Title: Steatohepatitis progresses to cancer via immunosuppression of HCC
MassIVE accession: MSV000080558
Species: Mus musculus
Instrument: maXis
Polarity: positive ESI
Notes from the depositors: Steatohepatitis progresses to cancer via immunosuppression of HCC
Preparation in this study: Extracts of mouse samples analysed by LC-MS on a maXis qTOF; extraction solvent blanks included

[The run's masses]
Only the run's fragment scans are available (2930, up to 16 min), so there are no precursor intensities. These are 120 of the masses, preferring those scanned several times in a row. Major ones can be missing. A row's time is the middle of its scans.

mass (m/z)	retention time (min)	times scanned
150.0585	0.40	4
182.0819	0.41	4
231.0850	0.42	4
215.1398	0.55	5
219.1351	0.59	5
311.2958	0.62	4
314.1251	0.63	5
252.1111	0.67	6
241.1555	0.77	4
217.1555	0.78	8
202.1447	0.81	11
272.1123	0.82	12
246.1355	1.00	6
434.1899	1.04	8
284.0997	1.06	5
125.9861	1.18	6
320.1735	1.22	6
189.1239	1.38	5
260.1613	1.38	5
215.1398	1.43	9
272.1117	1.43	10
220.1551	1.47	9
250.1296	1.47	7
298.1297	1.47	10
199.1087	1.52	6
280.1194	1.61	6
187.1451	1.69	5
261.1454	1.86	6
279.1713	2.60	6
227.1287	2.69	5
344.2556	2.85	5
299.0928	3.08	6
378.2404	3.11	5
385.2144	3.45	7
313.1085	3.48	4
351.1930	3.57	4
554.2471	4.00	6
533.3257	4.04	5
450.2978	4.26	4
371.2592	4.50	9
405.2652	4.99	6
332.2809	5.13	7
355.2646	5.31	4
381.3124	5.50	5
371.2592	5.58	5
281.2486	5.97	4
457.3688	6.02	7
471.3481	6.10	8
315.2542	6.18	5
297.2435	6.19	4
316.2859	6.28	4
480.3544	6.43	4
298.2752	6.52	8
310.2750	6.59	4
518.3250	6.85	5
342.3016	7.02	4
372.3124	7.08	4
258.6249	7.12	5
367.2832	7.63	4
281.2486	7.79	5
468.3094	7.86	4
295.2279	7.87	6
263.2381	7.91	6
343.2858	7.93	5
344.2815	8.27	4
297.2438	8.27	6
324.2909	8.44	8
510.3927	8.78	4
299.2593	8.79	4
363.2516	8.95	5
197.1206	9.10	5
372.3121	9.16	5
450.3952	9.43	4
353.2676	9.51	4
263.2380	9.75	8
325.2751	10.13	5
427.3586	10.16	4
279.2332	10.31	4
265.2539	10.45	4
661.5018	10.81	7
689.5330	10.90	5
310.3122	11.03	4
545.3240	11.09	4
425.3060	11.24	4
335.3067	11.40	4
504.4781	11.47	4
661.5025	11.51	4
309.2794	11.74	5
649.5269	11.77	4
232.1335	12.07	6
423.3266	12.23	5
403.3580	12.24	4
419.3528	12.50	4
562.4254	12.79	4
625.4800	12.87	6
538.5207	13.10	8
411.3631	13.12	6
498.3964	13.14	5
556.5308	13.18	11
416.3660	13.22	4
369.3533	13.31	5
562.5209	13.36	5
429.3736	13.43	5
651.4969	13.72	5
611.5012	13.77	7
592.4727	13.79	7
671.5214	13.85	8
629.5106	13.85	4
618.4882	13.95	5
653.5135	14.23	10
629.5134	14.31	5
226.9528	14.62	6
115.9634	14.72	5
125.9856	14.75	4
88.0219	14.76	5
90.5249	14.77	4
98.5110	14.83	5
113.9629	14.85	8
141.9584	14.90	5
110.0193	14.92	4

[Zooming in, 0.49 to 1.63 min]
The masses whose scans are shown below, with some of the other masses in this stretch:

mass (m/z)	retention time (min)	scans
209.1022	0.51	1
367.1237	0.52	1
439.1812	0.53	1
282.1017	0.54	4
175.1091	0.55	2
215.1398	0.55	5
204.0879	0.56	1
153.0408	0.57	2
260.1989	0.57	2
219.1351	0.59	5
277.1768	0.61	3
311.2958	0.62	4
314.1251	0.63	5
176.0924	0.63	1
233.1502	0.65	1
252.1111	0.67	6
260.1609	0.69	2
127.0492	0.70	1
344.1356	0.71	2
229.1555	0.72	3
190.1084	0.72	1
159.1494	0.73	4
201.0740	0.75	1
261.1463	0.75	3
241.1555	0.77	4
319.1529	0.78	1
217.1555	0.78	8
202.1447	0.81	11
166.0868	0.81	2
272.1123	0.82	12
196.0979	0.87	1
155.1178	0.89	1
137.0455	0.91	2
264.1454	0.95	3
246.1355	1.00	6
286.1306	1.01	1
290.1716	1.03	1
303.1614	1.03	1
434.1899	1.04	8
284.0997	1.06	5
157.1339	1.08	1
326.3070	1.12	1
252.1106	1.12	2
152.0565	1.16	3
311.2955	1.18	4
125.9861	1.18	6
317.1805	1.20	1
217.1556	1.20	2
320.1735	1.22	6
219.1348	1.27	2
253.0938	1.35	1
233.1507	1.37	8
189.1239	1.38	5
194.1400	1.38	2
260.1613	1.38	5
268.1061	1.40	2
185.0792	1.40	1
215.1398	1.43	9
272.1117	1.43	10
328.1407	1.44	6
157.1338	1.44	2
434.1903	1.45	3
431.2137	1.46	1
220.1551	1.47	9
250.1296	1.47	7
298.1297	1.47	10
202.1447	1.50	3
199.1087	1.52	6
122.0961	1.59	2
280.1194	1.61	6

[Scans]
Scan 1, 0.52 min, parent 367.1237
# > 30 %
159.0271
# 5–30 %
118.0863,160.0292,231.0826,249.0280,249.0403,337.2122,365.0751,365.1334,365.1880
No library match. Formula: undetermined. Small ions: 118.0863 C5H12NO2+.

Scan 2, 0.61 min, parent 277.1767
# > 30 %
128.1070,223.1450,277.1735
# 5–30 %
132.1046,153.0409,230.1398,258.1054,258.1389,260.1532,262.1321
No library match. Candidate ion formulas, none certain: C12H25N2O5+, score 0.43. Precursor loses 3 H2O to 223.1450. Small ions: 128.1070 C7H14NO+.

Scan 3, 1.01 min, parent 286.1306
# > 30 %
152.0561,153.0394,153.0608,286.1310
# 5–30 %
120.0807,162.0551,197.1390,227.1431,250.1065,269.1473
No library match. Formula: undetermined. Small ions: 120.0807 C8H10N+.

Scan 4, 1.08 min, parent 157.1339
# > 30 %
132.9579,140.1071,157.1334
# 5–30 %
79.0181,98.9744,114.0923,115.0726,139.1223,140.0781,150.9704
Ion C8H17N2O+, likely [M+H]+ of C8H16N2O; structure open.

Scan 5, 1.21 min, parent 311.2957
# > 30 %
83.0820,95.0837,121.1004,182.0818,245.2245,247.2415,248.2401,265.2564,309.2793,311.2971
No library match. Formula: undetermined.

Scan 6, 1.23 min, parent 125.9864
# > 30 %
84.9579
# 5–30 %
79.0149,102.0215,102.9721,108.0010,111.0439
Reads as calcium adduct ion (CaC3H4NO2+).

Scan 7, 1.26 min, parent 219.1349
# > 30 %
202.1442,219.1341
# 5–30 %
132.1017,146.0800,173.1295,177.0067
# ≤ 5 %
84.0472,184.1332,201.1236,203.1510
Tentative composition C9H19N2O4+.

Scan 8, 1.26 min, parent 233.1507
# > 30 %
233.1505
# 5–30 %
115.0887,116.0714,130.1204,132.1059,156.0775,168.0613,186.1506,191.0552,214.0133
Ion formula C10H21N2O4+; adduct and structure open. A better scan would help confirm this.

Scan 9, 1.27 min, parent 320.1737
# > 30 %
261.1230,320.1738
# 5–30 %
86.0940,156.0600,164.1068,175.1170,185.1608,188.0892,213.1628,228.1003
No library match. Formula: undetermined.

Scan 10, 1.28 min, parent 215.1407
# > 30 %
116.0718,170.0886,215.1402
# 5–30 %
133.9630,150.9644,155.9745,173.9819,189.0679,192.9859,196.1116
Tentative composition C10H19N2O3+. A better scan would help confirm this. Some main peaks are unassigned, so the spectrum may be mixed.

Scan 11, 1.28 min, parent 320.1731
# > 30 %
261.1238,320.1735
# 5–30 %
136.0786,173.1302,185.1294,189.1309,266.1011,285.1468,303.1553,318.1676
Tentative composition C15H22N5O3+. The call may need more than this one scan.

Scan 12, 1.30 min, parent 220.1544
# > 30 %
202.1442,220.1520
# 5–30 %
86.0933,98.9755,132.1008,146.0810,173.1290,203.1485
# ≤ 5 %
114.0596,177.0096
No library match. Candidate ion formulas, none certain: C10H22NO4+, score 0.50. If right, neutral C10H21NO4, [M+H]+. Precursor loses H2O to 202.1442. Small ions: 146.0810 C6H12NO3+.

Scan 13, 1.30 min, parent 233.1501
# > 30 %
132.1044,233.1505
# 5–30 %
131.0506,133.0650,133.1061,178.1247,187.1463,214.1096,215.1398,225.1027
Ion formula C10H21N2O4+; adduct and structure open. A better scan would help confirm this.

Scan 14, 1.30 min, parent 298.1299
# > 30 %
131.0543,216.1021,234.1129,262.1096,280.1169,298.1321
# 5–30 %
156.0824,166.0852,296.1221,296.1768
Ion formula C14H20NO6+; adduct and structure open.

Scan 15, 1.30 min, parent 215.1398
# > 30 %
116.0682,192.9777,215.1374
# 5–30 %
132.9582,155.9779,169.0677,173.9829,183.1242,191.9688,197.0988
Ion formula C10H19N2O3+; adduct and structure open. A better scan would help confirm this. Some main peaks are unassigned, so the spectrum may be mixed.

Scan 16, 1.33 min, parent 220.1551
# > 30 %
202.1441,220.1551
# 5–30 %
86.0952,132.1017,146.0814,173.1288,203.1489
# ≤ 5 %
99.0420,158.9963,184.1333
[M+H]+ of C10H21NO4; best candidate, uncertain: Miglustat, CCCCN1CC(O)C(O)C(O)C1CO.
Chance of each structure for C10H21NO4 [M+H]+:
  Miglustat, CCCCN1CC(O)C(O)C(O)C1CO: 58%
  2-butyl-6-(hydroxymethyl)piperidine-3,4,5-triol, CCCCC1NC(CO)C(O)C(O)C1O: 8%
  1-butyl-2,5-bis(hydroxymethyl)pyrrolidine-3,4-diol, CCCCN1C(CO)C(O)C(O)C1CO: 5%
  other: 29%

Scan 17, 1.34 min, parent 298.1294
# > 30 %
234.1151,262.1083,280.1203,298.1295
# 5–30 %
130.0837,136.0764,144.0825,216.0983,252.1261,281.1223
Tentative composition C14H20NO6+.

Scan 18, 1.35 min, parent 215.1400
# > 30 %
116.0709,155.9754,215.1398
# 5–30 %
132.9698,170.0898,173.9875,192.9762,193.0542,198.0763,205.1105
Tentative composition C10H19N2O3+. A better scan would help confirm this. Some main peaks are unassigned, so the spectrum may be mixed.

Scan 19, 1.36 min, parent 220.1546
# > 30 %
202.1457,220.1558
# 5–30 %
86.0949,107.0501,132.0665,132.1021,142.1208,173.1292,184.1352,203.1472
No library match. Formula: undetermined. Small ions: 132.1021 C6H14NO2+.

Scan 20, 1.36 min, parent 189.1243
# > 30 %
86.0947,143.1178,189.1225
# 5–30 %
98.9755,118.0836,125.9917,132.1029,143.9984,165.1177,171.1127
Ion C8H17N2O3+, likely [M+H]+ of C8H16N2O3; structure open.

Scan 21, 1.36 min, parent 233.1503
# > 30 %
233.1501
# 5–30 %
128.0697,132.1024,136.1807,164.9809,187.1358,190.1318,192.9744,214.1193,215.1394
Tentative composition C10H21N2O4+.

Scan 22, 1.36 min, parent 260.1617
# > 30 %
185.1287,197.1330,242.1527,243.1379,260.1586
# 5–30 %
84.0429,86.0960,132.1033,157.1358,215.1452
Tentative composition C11H22N3O4+.

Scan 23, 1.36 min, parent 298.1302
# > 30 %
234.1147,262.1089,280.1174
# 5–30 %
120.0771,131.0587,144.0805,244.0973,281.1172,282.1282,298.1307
Ion C14H20NO6+, likely [M+H]+ of C14H19NO6; structure open.
Chance of each structure for C14H19NO6 [M+H]+:
  O=C(O)C(Cc1ccccc1)NCC1(O)OCC(O)C1O: 24%
  O=C(O)C(Cc1ccccc1)NCC(=O)C(O)C(O)CO: 19%
  other: 57%

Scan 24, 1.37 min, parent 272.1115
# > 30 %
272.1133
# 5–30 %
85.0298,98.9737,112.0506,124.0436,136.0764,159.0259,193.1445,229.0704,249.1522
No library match. Formula: undetermined. Small ions: 136.0764 C8H10NO+.

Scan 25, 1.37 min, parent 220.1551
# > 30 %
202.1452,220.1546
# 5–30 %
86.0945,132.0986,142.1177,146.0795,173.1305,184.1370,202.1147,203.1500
Ion formula C10H22NO4+; adduct and structure open.

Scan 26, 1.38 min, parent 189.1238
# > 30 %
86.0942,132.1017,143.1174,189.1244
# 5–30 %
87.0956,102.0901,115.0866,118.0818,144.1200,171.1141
Ion C8H17N2O3+, likely [M+H]+ of C8H16N2O3; structure open. A better scan would help confirm this.
Chance of each structure for C8H16N2O3 [M+H]+:
  Gly-Leu, CC(C)CC(NC(=O)CN)C(=O)O: 32%
  Gly-Ile, CCC(C)C(NC(=O)CN)C(=O)O: 12%
  3-methyl-2-(methylcarbamoylamino)pentanoic acid, CCC(C)C(NC(=O)NC)C(=O)O: 4%
  other: 52%

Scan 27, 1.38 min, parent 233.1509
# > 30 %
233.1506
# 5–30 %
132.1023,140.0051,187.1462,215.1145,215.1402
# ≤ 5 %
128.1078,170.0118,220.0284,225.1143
Ion formula C10H21N2O4+; adduct and structure open. A better scan would help confirm this.

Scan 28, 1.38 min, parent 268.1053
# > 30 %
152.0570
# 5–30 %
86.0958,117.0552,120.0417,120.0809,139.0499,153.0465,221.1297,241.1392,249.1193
Ion C10H14N5O4+, likely [M+H]+ of C10H13N5O4; structure open.
Chance of each structure for C10H13N5O4 [M+H]+:
  2'-Deoxyguanosine, N=c1nc(O)c2ncn(C3CC(O)C(CO)O3)c2[nH]1: 18%
  Oxetanocin G, N=c1nc(O)c2ncn(C3OC(CO)C3CO)c2[nH]1: 7%
  Nc1nc(=O)c2ncn(C3OC(CO)CC3O)c2[nH]1: 4%
  other: 71%

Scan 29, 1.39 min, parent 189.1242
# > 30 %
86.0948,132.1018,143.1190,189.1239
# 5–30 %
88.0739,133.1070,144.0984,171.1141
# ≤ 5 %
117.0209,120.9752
Ion formula C8H17N2O3+; adduct and structure open. A better scan would help confirm this.

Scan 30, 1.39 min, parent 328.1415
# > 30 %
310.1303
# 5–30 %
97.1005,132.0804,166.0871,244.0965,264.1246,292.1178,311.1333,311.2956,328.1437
Ion formula C15H22NO7+; adduct and structure open. A better scan would help confirm this.

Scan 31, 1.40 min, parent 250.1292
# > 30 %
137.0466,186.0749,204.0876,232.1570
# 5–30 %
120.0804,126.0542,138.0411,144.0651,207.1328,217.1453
[M+H]+ of C10H19NO6; best candidate, uncertain: CCOC1OC(CO)C(O)C(O)C1NC(C)=O. Likely class: Organooxygen compounds. A better scan would help confirm this.
Chance of each structure for C10H19NO6 [M+H]+:
  CCOC1OC(CO)C(O)C(O)C1NC(C)=O: 61%
  COC1OC(CO)C(O)C(OC)C1NC(C)=O: 3%
  other: 36%

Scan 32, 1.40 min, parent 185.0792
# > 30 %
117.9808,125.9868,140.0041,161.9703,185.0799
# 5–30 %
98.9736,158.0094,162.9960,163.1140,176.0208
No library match. Formula: undetermined.

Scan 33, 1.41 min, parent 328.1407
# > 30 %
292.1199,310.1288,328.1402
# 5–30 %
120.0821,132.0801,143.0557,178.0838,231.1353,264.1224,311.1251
Tentative composition C15H22NO7+.

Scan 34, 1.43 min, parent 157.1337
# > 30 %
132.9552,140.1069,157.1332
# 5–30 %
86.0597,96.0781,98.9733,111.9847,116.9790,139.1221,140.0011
Tentative composition C8H17N2O+.

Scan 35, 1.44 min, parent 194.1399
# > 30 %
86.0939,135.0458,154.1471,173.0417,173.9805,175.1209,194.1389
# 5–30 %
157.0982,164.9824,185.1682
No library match. Formula: undetermined.

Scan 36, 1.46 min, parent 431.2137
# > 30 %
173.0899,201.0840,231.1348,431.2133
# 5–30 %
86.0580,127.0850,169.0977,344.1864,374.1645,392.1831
Tentative composition C18H31N4O8+. A better scan would help confirm this.

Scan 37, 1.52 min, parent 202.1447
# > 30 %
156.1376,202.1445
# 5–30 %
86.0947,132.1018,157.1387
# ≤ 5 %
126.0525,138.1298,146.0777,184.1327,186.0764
Ion C10H20NO3+, likely [M+H]+ of C10H19NO3; structure open. A better scan would help confirm this.

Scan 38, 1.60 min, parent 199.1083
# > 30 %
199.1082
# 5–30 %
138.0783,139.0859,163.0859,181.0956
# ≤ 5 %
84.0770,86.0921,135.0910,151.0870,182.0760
Ion formula C9H15N2O3+; adduct and structure open.

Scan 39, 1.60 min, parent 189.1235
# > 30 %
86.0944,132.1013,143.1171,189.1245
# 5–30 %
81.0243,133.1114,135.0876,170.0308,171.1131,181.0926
[M+H]+ of C8H16N2O3; a weak lead is Gly-Leu, CC(C)CC(NC(=O)CN)C(=O)O or something close to it.

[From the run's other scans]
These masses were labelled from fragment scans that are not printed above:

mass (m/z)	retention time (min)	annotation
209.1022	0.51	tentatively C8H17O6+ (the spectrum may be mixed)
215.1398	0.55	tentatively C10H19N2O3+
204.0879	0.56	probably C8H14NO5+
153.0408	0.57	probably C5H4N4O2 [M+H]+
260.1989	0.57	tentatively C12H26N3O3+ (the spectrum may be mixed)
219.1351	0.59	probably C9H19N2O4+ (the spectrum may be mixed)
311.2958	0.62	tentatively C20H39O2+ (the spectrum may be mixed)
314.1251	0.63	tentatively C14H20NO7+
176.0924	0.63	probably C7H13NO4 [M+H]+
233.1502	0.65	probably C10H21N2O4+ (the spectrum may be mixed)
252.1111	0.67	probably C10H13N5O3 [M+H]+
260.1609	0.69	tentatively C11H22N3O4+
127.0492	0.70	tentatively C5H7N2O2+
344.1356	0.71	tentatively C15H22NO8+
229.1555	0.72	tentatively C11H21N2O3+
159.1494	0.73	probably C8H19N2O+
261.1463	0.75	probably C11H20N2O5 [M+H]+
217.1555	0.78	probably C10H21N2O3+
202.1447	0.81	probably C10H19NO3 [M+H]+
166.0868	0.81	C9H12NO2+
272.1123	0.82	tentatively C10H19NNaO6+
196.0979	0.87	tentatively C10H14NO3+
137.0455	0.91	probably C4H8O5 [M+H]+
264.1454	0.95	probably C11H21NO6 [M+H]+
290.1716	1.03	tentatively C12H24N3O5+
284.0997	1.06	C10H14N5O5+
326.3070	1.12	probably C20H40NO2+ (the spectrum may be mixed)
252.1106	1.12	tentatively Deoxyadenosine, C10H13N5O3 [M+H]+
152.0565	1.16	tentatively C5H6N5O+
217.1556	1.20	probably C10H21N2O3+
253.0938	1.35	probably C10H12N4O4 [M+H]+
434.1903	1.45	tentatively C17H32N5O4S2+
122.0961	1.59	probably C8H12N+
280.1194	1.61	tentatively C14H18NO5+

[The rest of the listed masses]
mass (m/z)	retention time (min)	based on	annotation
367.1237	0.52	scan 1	unlabelled
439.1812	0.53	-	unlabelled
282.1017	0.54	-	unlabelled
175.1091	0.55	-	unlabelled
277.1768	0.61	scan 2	unlabelled
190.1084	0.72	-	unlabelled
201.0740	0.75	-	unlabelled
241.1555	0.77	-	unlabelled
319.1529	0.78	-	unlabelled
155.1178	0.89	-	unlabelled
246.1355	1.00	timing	probably [M+H-H2O]+ of the molecule that gives 264.1454 (C11H21NO6)
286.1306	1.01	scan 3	unlabelled
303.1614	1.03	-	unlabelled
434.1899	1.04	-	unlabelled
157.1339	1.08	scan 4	probably C8H16N2O [M+H]+
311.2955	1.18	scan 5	unlabelled
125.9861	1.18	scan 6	probably a calcium adduct ion
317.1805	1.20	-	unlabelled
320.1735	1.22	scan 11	tentatively C15H22N5O3+
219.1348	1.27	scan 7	tentatively C9H19N2O4+
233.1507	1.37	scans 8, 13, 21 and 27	probably C10H21N2O4+
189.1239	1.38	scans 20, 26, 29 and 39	tentatively Gly-Leu or an isomer, C8H16N2O3 [M+H]+
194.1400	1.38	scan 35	unlabelled
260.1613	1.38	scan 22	tentatively C11H22N3O4+
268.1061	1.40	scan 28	probably C10H13N5O4 [M+H]+
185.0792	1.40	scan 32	unlabelled
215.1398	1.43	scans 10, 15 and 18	tentatively C10H19N2O3+ (the spectrum may be mixed)
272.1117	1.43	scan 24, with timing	probably [M+Na]+ of the molecule that gives 250.1296 (tentatively CCOC1OC(CO)C(O)C(O)C1NC(C)=O)
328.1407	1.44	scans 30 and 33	probably C15H22NO7+
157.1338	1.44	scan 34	tentatively C8H17N2O+
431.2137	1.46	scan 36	tentatively C18H31N4O8+
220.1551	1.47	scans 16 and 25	tentatively Miglustat, C10H21NO4 [M+H]+
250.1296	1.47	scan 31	tentatively CCOC1OC(CO)C(O)C(O)C1NC(C)=O, C10H19NO6 [M+H]+
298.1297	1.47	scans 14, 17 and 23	probably C14H19NO6 [M+H]+
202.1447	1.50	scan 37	probably C10H19NO3 [M+H]+
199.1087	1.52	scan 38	C9H15N2O3+

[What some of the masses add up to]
- At 0.95 min, 2 masses probably come from one molecule, C11H21NO6: 264.1454 [M+H]+ and 246.1355 [M+H-H2O]+.
- At 1.47 min, 2 masses probably come from one molecule, tentatively CCOC1OC(CO)C(O)C(O)C1NC(C)=O (C10H19NO6): 250.1296 [M+H]+ and 272.1117 [M+Na]+.